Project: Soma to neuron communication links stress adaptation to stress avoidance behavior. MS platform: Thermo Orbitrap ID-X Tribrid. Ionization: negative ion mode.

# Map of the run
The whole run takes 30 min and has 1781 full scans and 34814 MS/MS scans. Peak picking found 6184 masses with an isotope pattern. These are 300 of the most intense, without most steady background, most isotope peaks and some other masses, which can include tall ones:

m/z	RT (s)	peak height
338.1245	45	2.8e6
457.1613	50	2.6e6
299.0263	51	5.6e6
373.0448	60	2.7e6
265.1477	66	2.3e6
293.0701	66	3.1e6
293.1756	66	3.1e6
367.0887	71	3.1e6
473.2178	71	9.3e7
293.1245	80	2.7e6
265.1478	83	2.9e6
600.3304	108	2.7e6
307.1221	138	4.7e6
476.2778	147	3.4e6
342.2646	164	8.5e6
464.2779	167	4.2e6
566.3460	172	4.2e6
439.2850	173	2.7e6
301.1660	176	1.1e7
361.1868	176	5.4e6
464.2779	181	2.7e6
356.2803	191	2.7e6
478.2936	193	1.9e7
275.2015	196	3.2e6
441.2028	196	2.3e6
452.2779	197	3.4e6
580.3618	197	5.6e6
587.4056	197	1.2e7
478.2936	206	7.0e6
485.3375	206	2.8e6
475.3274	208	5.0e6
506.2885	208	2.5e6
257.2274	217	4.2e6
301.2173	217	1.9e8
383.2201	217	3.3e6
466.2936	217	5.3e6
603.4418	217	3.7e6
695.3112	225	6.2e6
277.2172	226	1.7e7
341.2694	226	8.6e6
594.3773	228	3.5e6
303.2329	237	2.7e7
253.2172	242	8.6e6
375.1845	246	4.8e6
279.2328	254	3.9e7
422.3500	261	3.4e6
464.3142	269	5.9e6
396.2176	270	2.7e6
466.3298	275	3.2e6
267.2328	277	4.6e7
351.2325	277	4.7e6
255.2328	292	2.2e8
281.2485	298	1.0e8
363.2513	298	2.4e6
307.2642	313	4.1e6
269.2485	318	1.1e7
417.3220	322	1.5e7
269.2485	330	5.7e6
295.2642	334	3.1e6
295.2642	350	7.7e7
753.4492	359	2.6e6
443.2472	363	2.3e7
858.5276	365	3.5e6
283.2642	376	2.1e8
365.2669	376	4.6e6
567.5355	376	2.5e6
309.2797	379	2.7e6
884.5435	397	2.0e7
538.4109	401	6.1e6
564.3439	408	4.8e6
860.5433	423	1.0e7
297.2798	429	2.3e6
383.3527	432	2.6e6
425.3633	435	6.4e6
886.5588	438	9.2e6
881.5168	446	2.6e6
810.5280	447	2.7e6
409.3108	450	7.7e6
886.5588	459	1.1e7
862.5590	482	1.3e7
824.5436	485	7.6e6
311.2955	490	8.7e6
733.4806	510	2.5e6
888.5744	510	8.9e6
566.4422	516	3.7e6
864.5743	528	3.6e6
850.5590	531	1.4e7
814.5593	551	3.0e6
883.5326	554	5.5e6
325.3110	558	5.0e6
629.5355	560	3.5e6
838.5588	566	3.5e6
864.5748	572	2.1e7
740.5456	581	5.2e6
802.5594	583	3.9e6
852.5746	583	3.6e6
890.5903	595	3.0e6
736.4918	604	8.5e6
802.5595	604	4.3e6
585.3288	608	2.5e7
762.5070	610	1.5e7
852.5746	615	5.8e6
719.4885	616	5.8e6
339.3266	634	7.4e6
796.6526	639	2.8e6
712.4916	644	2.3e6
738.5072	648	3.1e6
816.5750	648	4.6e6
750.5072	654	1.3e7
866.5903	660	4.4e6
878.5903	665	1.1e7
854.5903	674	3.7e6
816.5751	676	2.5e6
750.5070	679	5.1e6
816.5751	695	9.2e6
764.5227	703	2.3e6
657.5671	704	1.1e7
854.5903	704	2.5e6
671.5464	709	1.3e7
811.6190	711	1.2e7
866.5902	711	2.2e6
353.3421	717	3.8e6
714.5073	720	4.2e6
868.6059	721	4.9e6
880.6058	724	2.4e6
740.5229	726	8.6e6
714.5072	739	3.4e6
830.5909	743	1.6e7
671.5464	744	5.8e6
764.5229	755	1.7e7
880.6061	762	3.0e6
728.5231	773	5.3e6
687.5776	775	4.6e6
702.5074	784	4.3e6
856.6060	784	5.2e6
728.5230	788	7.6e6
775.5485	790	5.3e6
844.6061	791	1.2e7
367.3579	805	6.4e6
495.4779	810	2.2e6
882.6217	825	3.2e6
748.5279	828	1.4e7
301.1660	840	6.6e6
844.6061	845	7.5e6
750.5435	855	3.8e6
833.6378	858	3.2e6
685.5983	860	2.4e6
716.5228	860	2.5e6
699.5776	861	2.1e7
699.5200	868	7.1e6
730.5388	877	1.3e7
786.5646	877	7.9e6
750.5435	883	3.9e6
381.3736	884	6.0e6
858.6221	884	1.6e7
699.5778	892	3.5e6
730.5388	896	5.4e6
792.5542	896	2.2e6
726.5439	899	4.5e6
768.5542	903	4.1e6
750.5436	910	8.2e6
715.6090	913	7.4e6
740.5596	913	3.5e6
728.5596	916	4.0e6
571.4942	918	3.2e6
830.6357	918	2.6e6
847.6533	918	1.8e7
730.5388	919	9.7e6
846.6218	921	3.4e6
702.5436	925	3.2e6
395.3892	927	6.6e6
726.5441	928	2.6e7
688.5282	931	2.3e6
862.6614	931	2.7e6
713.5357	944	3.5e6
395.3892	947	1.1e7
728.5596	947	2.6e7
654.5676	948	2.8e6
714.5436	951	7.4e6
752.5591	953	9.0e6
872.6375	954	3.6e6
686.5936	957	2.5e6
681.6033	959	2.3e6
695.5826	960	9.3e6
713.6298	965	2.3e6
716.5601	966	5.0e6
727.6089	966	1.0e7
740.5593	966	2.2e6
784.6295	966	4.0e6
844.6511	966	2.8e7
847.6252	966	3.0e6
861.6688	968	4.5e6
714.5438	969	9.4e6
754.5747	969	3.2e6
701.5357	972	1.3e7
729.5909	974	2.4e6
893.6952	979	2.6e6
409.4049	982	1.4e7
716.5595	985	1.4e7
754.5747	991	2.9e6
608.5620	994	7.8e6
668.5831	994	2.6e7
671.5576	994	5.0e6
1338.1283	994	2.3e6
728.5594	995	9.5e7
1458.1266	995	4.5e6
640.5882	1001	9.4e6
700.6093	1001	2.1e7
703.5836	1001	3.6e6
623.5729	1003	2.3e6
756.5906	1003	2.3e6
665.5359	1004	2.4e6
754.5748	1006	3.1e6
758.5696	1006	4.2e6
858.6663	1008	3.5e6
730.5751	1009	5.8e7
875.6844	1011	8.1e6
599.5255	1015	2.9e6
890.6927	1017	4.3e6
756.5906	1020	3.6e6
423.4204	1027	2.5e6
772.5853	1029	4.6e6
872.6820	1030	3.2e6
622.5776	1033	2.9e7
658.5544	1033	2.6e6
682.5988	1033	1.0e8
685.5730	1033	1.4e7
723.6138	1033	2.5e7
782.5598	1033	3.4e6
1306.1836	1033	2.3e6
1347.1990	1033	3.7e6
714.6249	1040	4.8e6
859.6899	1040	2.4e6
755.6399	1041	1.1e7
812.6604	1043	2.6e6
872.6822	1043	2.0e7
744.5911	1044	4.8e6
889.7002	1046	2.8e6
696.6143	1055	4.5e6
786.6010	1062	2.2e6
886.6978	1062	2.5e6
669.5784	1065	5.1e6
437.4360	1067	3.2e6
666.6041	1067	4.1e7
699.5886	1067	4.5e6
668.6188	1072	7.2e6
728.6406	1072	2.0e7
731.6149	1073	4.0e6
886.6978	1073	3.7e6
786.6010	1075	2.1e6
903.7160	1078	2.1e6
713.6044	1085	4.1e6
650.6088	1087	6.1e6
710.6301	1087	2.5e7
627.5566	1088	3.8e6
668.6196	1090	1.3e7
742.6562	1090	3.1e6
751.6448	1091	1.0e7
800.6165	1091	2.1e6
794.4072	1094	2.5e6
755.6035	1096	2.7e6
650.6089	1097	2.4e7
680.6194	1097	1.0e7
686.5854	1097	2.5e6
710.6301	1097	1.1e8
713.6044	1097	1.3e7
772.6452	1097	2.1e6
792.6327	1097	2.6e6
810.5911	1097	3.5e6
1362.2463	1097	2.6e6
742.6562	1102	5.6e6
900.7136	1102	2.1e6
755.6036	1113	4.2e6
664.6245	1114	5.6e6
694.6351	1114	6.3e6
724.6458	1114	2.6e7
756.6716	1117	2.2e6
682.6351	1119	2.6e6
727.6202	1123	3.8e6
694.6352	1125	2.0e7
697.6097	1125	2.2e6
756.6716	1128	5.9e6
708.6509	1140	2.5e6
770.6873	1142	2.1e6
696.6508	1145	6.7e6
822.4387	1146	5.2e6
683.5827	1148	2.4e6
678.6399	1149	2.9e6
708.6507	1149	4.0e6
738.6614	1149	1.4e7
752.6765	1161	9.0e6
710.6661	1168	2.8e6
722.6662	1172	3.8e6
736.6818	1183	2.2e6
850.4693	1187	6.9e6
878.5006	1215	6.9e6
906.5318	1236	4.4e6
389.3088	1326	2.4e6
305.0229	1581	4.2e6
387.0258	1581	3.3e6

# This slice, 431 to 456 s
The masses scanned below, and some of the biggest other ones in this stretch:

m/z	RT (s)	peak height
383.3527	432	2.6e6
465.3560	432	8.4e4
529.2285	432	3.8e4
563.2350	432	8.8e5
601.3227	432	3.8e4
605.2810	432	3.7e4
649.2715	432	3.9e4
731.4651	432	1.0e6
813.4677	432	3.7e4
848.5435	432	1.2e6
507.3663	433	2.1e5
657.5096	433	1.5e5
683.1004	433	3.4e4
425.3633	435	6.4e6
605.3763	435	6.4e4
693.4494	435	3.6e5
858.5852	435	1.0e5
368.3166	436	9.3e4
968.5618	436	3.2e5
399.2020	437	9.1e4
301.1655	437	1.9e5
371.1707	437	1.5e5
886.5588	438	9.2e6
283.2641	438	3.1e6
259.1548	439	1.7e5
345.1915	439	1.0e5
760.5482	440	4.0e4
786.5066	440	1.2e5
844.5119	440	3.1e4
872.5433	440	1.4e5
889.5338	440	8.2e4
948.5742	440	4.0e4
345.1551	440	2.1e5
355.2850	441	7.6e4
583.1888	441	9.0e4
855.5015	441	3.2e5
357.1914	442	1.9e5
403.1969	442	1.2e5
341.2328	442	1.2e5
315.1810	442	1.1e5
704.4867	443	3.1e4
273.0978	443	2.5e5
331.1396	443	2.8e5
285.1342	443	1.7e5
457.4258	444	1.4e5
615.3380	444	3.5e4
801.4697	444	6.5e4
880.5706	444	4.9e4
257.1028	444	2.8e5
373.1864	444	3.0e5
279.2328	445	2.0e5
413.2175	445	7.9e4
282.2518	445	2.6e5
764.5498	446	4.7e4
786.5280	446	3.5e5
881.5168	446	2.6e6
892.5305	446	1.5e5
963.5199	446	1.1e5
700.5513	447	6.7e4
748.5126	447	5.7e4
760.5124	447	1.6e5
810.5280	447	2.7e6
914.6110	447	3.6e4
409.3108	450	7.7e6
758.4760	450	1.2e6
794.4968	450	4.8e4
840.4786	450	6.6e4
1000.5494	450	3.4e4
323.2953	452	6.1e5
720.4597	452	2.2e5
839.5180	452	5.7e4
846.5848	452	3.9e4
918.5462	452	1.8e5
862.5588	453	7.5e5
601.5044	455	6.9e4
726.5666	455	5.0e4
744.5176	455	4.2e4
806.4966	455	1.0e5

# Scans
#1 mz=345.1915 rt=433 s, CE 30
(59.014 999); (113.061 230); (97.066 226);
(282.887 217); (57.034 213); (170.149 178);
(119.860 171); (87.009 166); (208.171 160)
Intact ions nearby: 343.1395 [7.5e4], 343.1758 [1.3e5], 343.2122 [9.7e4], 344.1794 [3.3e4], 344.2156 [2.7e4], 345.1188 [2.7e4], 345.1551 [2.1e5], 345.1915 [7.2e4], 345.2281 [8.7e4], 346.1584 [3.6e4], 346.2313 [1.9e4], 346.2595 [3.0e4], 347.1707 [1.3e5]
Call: The ion is C17H29O7-. Estimated probability 0.97.
Fragment ions: m/z 113.061 C6H9O2- | m/z 97.066 C6H9O- | m/z 87.009 C3H3O3- | m/z 59.014 C2H3O2- | m/z 57.034 C3H5O-

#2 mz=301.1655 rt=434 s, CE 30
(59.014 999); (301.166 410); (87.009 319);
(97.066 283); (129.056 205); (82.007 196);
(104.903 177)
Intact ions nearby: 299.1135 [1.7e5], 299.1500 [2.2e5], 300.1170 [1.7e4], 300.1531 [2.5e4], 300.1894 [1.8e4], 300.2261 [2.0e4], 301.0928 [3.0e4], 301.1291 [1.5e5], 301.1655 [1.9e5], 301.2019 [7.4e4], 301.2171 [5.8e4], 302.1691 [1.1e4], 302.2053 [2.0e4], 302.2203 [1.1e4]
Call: The ion is C15H25O6-. Estimated probability 0.99.
Fragment ions: m/z 301.166 C15H25O6- (precursor) | m/z 129.056 C6H9O3- | m/z 97.066 C6H9O- | m/z 87.009 C3H3O3- | m/z 82.007 C4H2O2-• | m/z 59.014 C2H3O2-

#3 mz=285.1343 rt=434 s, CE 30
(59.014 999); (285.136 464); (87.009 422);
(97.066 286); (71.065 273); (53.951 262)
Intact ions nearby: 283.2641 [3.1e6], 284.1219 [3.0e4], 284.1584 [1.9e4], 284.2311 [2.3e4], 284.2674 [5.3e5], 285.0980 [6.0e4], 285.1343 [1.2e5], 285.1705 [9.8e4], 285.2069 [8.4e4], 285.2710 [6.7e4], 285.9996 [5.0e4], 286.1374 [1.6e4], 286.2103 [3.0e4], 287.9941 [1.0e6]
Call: The ion is C14H21O6-. Estimated probability 0.90.
Fragment ions: m/z 285.136 C14H21O6- (precursor) | m/z 97.066 C6H9O- | m/z 87.009 C3H3O3- | m/z 59.014 C2H3O2-

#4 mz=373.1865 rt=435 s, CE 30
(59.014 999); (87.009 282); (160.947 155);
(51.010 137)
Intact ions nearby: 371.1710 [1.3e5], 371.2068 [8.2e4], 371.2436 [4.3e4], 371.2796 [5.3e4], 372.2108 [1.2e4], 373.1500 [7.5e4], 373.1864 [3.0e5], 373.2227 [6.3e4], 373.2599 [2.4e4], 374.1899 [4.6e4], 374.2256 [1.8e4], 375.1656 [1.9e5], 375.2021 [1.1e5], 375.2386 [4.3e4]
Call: The ion is C18H29O8-. Estimated probability 0.94.
Fragment ions: m/z 87.009 C3H3O3- | m/z 59.014 C2H3O2-

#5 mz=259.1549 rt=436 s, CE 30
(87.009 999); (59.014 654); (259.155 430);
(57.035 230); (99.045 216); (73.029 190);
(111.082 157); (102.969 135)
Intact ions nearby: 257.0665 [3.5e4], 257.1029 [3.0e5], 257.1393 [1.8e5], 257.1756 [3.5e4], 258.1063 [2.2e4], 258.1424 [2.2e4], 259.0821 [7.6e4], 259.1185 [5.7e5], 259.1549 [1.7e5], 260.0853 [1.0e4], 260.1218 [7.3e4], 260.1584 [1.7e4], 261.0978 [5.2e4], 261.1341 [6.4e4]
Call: The ion is C13H23O5-. Estimated probability 1.00.
Fragment ions: m/z 259.155 C13H23O5- (precursor) | m/z 111.082 C7H11O- | m/z 99.045 C5H7O2- | m/z 87.009 C3H3O3- | m/z 73.029 C3H5O2- | m/z 59.014 C2H3O2- | m/z 57.035 C3H5O-

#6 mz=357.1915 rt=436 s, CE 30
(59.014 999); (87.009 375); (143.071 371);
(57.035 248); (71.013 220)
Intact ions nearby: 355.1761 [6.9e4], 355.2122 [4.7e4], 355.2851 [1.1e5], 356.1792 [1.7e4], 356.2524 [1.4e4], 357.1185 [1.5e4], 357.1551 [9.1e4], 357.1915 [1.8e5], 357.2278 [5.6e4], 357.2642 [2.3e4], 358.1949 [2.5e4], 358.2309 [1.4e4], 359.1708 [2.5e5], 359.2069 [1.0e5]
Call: The ion is C18H29O7-. Estimated probability 0.99.
Fragment ions: m/z 143.071 C7H11O3- | m/z 87.009 C3H3O3- | m/z 71.013 C3H3O2- | m/z 59.014 C2H3O2- | m/z 57.035 C3H5O-

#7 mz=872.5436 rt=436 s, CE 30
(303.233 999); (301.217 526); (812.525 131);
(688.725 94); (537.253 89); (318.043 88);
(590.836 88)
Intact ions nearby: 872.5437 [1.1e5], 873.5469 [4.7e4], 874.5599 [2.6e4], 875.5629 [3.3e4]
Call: Level 3: PC 20:4_20:5 | C48H78NO8P | [M+HCOO]-.
Fragment ions: m/z 812.525 C47H75NO8P- loss of C2H4O2 | m/z 303.233 C20H31O2- | m/z 301.217 C20H29O2-

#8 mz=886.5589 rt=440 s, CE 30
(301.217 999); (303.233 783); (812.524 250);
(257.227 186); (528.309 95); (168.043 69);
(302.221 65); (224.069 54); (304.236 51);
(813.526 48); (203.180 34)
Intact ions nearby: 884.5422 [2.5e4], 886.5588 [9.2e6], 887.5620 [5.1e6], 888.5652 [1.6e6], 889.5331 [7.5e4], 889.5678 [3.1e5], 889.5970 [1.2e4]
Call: PC 20:4_20:5, C48H78NO8P, [M+CH3COO]-; phosphatidylcholine by its class-specific fragments.
Fragment ions: m/z 812.524 C47H75NO8P- loss of C3H6O2 | m/z 528.309 C27H47NO7P- | m/z 303.233 C20H31O2- | m/z 301.217 C20H29O2- | m/z 257.227 C19H29- | m/z 224.069 C7H15NO5P- | m/z 168.043 C4H11NO4P-

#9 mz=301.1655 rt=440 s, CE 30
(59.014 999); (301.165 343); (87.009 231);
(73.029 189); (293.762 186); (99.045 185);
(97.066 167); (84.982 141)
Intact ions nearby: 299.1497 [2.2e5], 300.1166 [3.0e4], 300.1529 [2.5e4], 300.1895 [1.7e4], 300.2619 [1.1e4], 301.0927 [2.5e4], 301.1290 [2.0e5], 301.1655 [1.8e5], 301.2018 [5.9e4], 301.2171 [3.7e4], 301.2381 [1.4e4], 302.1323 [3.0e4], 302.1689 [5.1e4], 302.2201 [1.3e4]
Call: The ion is C15H25O6-. Estimated probability 0.99.
Fragment ions: m/z 301.165 C15H25O6- (precursor) | m/z 99.045 C5H7O2- | m/z 97.066 C6H9O- | m/z 87.009 C3H3O3- | m/z 73.029 C3H5O2- | m/z 59.014 C2H3O2-

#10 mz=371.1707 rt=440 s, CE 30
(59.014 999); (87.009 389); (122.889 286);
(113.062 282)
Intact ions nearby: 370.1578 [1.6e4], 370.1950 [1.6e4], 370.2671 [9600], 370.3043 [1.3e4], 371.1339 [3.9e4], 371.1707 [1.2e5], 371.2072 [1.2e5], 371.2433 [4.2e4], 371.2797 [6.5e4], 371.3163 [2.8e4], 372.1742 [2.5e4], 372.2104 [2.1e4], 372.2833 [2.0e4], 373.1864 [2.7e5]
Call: The ion is C18H27O8-. Estimated probability 0.96.
Fragment ions: m/z 113.062 C6H9O2- | m/z 87.009 C3H3O3- | m/z 59.014 C2H3O2-

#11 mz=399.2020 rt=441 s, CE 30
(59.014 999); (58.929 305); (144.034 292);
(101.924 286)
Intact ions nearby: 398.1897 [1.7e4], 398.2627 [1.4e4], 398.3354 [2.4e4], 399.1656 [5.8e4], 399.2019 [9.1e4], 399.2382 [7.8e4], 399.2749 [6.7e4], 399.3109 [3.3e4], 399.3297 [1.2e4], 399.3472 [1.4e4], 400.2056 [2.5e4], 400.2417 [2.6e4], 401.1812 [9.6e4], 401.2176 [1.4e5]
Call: The ion is C20H31O8-. Estimated probability 0.90.
Fragment ions: m/z 59.014 C2H3O2-

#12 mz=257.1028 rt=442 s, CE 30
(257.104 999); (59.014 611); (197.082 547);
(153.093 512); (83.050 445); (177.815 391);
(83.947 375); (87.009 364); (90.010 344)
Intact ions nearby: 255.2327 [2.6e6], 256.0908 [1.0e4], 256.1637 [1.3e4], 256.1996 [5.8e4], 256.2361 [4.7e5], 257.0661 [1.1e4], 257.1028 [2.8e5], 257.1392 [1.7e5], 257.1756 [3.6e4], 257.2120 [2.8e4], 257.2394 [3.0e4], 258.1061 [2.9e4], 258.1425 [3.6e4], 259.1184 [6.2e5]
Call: The ion is C12H17O6-. Estimated probability 0.92.
Fragment ions: m/z 257.104 C12H17O6- (precursor) | m/z 197.082 C10H13O4- loss of C2H4O2 | m/z 153.093 C9H13O2- | m/z 87.009 C3H3O3- | m/z 83.050 C5H7O- | m/z 59.014 C2H3O2-

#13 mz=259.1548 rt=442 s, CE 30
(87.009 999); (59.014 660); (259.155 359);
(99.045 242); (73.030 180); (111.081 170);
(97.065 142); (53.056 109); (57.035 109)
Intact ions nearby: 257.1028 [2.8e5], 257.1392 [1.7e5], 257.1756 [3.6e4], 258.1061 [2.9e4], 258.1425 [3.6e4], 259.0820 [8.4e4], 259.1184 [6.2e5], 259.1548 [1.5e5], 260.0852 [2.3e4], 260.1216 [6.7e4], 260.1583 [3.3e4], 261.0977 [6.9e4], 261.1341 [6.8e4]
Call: The ion is C13H23O5-. Estimated probability 1.00.
Fragment ions: m/z 259.155 C13H23O5- (precursor) | m/z 111.081 C7H11O- | m/z 99.045 C5H7O2- | m/z 97.065 C6H9O- | m/z 87.009 C3H3O3- | m/z 73.030 C3H5O2- | m/z 59.014 C2H3O2- | m/z 57.035 C3H5O-

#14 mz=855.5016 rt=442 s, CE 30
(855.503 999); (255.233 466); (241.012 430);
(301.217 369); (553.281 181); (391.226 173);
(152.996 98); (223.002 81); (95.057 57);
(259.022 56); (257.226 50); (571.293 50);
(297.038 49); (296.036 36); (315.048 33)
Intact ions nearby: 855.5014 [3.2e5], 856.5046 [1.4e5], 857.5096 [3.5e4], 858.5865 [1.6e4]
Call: Level 3: PI 16:0_20:5 | C45H77O13P | [M-H]-.
Fragment ions: m/z 855.503 C45H76O13P- (precursor) | m/z 391.226 C19H36O6P- | m/z 301.217 C20H29O2- | m/z 297.038 C9H14O9P- | m/z 259.022 C6H12O9P- | m/z 257.226 C19H29- | m/z 255.233 C16H31O2- | m/z 241.012 C6H10O8P- | m/z 223.002 C6H8O7P- | m/z 152.996 C3H6O5P-

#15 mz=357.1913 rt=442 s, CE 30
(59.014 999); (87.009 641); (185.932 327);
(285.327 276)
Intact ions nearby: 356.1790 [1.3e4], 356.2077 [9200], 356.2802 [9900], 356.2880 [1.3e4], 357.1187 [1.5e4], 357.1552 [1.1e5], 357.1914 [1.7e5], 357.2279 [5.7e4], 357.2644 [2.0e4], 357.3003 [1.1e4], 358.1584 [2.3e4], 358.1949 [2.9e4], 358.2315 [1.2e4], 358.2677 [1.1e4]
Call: The ion is C18H29O7-. Estimated probability 0.93.
Fragment ions: m/z 87.009 C3H3O3- | m/z 59.014 C2H3O2-

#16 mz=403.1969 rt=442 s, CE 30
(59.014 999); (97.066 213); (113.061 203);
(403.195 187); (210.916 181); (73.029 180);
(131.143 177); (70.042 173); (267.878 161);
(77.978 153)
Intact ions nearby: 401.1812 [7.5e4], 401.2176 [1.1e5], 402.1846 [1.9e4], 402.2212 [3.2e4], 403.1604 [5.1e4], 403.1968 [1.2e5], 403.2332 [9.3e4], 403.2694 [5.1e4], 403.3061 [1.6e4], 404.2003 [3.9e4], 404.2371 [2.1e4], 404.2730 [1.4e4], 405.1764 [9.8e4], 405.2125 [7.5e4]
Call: The ion is C19H31O9-. Estimated probability 0.99.
Fragment ions: m/z 403.195 C19H31O9- (precursor) | m/z 113.061 C6H9O2- | m/z 97.066 C6H9O- | m/z 73.029 C3H5O2- | m/z 59.014 C2H3O2-

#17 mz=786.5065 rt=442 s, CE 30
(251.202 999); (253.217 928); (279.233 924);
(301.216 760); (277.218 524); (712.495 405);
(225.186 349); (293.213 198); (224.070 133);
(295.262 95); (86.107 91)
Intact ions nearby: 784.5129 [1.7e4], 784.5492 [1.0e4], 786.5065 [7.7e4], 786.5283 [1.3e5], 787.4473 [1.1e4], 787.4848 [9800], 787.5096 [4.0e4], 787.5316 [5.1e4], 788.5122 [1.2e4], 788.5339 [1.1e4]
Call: Ion C45H73NO8P-, likely [M-H]- of C45H74NO8P; structure open. Estimated probability 0.99. Class: Glycerophospholipids.
Fragment ions: m/z 279.233 C18H31O2- | m/z 277.218 C18H29O2- | m/z 253.217 C16H29O2- | m/z 251.202 C16H27O2- | m/z 225.186 C14H25O2-
Structure candidates for C45H74NO8P [M-H]-, most likely first: CCC=CCC=CCC=CCC=CCC=CCCCC(=O)OC(COC(=O)CCCCCCCC=CCC=CCC=CCC)COP(=O)(O)OCCN(C)C 0.21 | CCC=CCC=CCC=CCC=CCC=CCCCC(=O)OCC(COP(=O)(O)OCCN(C)C)OC(=O)CCCCCCCC=CCC=CCC=CCC 0.14 | something else 0.65

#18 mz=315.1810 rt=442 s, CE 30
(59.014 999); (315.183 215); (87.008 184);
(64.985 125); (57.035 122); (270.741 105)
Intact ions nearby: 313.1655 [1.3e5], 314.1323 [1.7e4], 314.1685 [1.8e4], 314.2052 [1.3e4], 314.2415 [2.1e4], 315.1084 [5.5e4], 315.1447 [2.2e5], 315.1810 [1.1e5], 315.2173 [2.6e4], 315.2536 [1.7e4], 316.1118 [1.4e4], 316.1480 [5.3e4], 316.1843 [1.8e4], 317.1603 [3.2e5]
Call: The ion is C16H27O6-. Estimated probability 0.99.
Fragment ions: m/z 315.183 C16H27O6- (precursor) | m/z 87.008 C3H3O3- | m/z 59.014 C2H3O2- | m/z 57.035 C3H5O-

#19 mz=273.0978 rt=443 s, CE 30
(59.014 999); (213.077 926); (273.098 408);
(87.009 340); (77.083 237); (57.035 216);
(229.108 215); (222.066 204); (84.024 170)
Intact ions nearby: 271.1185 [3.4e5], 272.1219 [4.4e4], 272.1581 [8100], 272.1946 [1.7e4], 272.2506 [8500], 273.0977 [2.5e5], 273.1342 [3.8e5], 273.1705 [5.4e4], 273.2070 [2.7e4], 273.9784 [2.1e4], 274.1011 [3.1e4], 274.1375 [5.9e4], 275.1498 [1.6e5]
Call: The ion is C12H17O7-. Estimated probability 0.99.
Fragment ions: m/z 273.098 C12H17O7- (precursor) | m/z 229.108 C11H17O5- loss of CO2 | m/z 213.077 C10H13O5- loss of C2H4O2 | m/z 87.009 C3H3O3- | m/z 59.014 C2H3O2- | m/z 57.035 C3H5O-

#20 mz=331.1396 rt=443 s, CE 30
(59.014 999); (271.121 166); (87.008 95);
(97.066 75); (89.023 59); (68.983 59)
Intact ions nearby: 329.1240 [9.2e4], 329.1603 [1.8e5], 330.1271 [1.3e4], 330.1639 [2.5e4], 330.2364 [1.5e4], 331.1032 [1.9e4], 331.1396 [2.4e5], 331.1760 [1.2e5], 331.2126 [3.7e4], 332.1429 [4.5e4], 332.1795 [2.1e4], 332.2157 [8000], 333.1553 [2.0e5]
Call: The ion is C15H23O8-. Estimated probability 0.99.
Fragment ions: m/z 97.066 C6H9O- | m/z 87.008 C3H3O3- | m/z 59.014 C2H3O2-

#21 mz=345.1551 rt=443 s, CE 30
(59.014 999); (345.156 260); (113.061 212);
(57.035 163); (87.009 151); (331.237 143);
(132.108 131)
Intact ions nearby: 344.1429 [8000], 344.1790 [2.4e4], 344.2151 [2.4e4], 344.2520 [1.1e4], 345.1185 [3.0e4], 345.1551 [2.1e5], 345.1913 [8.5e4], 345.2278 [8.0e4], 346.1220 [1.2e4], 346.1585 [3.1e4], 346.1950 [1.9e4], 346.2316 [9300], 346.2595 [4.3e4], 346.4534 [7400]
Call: The ion is C16H25O8-. Estimated probability 0.97.
Fragment ions: m/z 345.156 C16H25O8- (precursor) | m/z 113.061 C6H9O2- | m/z 87.009 C3H3O3- | m/z 59.014 C2H3O2- | m/z 57.035 C3H5O-

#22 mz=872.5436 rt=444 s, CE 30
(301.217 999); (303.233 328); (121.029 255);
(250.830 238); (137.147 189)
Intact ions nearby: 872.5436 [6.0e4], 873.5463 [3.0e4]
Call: Comes out with scan 8, and the two masses fit one molecule, C48H78NO8P, as [M+CH3COO]- there and [M+HCOO]- here. That would make the ion C49H79NO10P-.
Fragment ions: m/z 303.233 C20H31O2- | m/z 301.217 C20H29O2- | m/z 121.029 C7H5O2-

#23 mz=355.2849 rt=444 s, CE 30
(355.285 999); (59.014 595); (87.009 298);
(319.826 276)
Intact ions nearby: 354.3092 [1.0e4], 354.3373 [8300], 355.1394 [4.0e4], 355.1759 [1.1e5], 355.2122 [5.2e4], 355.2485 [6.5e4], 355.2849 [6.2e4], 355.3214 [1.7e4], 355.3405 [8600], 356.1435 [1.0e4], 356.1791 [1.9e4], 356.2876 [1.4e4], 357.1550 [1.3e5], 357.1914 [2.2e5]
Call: The ion is C21H39O4-. Estimated probability 0.99.
Fragment ions: m/z 355.285 C21H39O4- (precursor) | m/z 87.009 C3H3O3- | m/z 59.014 C2H3O2-

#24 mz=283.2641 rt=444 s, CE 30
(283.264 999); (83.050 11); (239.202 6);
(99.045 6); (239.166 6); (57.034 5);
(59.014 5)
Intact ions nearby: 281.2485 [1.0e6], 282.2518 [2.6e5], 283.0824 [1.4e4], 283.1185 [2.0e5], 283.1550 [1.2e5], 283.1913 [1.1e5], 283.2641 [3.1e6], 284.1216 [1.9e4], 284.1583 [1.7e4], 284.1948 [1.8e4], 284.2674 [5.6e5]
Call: Ion C18H35O2-, likely [M-H]- of C18H36O2; structure open. Estimated probability 0.97. Class: Fatty Acyls.
Fragment ions: m/z 283.264 C18H35O2- (precursor) | m/z 239.202 C15H27O2- loss of C3H8 | m/z 99.045 C5H7O2- | m/z 83.050 C5H7O- | m/z 59.014 C2H3O2- | m/z 57.034 C3H5O-

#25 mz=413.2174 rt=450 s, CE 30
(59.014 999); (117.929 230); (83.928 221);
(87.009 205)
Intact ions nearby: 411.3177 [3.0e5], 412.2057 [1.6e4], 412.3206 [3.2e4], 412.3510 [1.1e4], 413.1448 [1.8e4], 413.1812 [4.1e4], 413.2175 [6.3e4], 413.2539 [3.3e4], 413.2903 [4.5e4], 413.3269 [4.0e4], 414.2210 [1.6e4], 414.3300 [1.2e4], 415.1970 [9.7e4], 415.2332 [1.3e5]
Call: Best ion formula, uncertain: C21H33O8-. Estimated probability 0.77. The spectrum may be mixed.
Fragment ions: m/z 87.009 C3H3O3- | m/z 59.014 C2H3O2-

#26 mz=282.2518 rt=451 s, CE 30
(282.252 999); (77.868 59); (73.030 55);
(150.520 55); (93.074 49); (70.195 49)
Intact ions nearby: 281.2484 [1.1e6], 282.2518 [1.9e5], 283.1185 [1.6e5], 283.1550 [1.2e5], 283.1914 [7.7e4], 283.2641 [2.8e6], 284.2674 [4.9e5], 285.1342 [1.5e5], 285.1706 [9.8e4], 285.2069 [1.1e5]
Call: Best ion formula, uncertain: C18H33O2-. The selected precursor is its M+1 isotope peak.

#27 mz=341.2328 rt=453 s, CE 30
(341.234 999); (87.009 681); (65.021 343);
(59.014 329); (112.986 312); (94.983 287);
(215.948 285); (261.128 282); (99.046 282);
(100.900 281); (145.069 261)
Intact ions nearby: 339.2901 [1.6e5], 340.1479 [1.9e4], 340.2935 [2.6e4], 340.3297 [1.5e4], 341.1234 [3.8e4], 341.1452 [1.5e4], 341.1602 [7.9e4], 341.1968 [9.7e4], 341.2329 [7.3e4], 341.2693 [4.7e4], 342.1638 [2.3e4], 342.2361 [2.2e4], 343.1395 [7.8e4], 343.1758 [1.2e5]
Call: Best ion formula, uncertain: C19H33O5-. This scan alone may not settle the call. The spectrum may be mixed.

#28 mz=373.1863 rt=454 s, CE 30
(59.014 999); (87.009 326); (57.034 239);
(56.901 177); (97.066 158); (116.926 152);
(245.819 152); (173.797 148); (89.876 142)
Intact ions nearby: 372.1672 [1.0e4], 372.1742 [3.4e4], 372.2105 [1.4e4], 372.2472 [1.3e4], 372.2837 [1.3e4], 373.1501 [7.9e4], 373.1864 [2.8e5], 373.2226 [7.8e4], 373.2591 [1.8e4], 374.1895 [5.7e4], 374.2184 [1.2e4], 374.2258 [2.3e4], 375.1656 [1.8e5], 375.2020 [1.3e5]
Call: The ion is C18H29O8-. Estimated probability 0.98.
Fragment ions: m/z 97.066 C6H9O- | m/z 87.009 C3H3O3- | m/z 59.014 C2H3O2- | m/z 57.034 C3H5O-

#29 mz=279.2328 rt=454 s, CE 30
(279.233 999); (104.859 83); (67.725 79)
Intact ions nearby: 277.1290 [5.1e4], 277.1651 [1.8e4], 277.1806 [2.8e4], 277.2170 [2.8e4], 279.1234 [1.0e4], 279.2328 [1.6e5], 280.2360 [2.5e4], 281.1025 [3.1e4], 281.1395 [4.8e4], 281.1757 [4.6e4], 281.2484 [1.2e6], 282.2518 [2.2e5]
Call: Best ion formula, uncertain: C18H31O2-. This ion alone may not settle the call.

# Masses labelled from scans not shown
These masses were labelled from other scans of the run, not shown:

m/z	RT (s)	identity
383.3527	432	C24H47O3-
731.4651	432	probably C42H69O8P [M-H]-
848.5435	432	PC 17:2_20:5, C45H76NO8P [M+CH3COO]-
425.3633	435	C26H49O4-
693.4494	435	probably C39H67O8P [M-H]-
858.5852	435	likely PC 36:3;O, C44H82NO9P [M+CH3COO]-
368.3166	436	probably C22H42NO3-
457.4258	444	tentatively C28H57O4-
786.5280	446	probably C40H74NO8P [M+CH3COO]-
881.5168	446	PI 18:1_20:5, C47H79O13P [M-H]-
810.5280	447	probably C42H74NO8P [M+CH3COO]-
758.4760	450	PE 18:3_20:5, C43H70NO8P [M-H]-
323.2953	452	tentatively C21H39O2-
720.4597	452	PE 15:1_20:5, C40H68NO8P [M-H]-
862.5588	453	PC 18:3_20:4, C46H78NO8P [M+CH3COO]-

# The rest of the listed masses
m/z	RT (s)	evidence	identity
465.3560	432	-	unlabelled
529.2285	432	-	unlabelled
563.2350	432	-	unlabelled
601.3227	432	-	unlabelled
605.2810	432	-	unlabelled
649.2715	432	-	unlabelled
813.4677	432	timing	probably [M-H+CH3COONa]- of the molecule that gives 731.4651 (C42H69O8P)
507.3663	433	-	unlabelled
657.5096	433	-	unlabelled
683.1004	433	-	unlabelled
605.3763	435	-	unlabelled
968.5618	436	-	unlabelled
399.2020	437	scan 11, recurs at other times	C20H31O8- (perhaps background, or a peak's tail)
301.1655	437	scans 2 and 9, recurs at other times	C15H25O6- (perhaps background, or a peak's tail)
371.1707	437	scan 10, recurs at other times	C18H27O8- (perhaps background, or a peak's tail)
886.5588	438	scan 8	PC 20:4_20:5, C48H78NO8P [M+CH3COO]-
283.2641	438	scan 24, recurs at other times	probably C18H36O2 [M-H]- (perhaps background, or a peak's tail)
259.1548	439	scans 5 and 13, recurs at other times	C13H23O5- (perhaps background, or a peak's tail)
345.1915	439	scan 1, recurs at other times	C17H29O7- (perhaps background, or a peak's tail)
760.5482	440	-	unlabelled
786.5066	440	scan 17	probably C45H74NO8P [M-H]-
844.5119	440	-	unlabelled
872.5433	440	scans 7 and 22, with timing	probably [M+HCOO]- of the molecule that gives 886.5588 (PC 20:4_20:5)
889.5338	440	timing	probably [M+NO3]- of the molecule that gives 886.5588 (PC 20:4_20:5)
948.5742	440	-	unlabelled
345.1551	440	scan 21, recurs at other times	C16H25O8- (perhaps background, or a peak's tail)
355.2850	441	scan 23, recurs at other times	C21H39O4- (perhaps background, or a peak's tail)
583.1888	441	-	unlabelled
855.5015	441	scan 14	PI 16:0_20:5, C45H77O13P [M-H]-
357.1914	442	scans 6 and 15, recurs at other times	C18H29O7- (perhaps background, or a peak's tail)
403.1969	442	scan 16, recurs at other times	C19H31O9- (perhaps background, or a peak's tail)
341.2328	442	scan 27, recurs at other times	tentatively C19H33O5- (the spectrum may be mixed) (perhaps background, or a peak's tail)
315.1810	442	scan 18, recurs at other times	C16H27O6- (perhaps background, or a peak's tail)
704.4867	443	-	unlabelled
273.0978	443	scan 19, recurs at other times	C12H17O7- (perhaps background, or a peak's tail)
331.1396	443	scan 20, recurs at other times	C15H23O8- (perhaps background, or a peak's tail)
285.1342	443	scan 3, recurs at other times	C14H21O6- (perhaps background, or a peak's tail)
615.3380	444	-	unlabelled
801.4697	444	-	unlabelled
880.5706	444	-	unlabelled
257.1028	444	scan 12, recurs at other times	C12H17O6- (perhaps background, or a peak's tail)
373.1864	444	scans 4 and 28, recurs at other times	C18H29O8- (perhaps background, or a peak's tail)
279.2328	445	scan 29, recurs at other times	tentatively C18H31O2- (perhaps background, or a peak's tail)
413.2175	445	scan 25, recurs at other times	tentatively C21H33O8- (the spectrum may be mixed) (perhaps background, or a peak's tail)
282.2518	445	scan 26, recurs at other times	perhaps an isotope peak of C18H33O2- (perhaps background, or a peak's tail)
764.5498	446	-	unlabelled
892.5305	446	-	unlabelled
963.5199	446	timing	probably [M-H+CH3COONa]- of the molecule that gives 881.5168 (PI 18:1_20:5)
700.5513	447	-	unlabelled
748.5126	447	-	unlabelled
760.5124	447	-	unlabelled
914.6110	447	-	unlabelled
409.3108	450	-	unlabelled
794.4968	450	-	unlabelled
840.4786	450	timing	probably [M-H+CH3COONa]- of the molecule that gives 758.4760 (PE 18:3_20:5)
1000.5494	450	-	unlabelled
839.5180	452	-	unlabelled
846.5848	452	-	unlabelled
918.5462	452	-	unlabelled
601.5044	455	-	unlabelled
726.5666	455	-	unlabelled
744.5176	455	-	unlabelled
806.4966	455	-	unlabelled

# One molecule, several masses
- At 432 s, 2 masses probably come from one molecule, C42H69O8P: 731.4651 [M-H]- and 813.4677 [M-H+CH3COONa]-.
- At 438 s, 3 masses probably come from one molecule, PC 20:4_20:5 (C48H78NO8P): 886.5588 [M+CH3COO]-, 872.5433 [M+HCOO]- and 889.5338 [M+NO3]-.
- At 446 s, 2 masses probably come from one molecule, PI 18:1_20:5 (C47H79O13P): 881.5168 [M-H]- and 963.5199 [M-H+CH3COONa]-.
- At 450 s, 2 masses probably come from one molecule, PE 18:3_20:5 (C43H70NO8P): 758.4760 [M-H]- and 840.4786 [M-H+CH3COONa]-.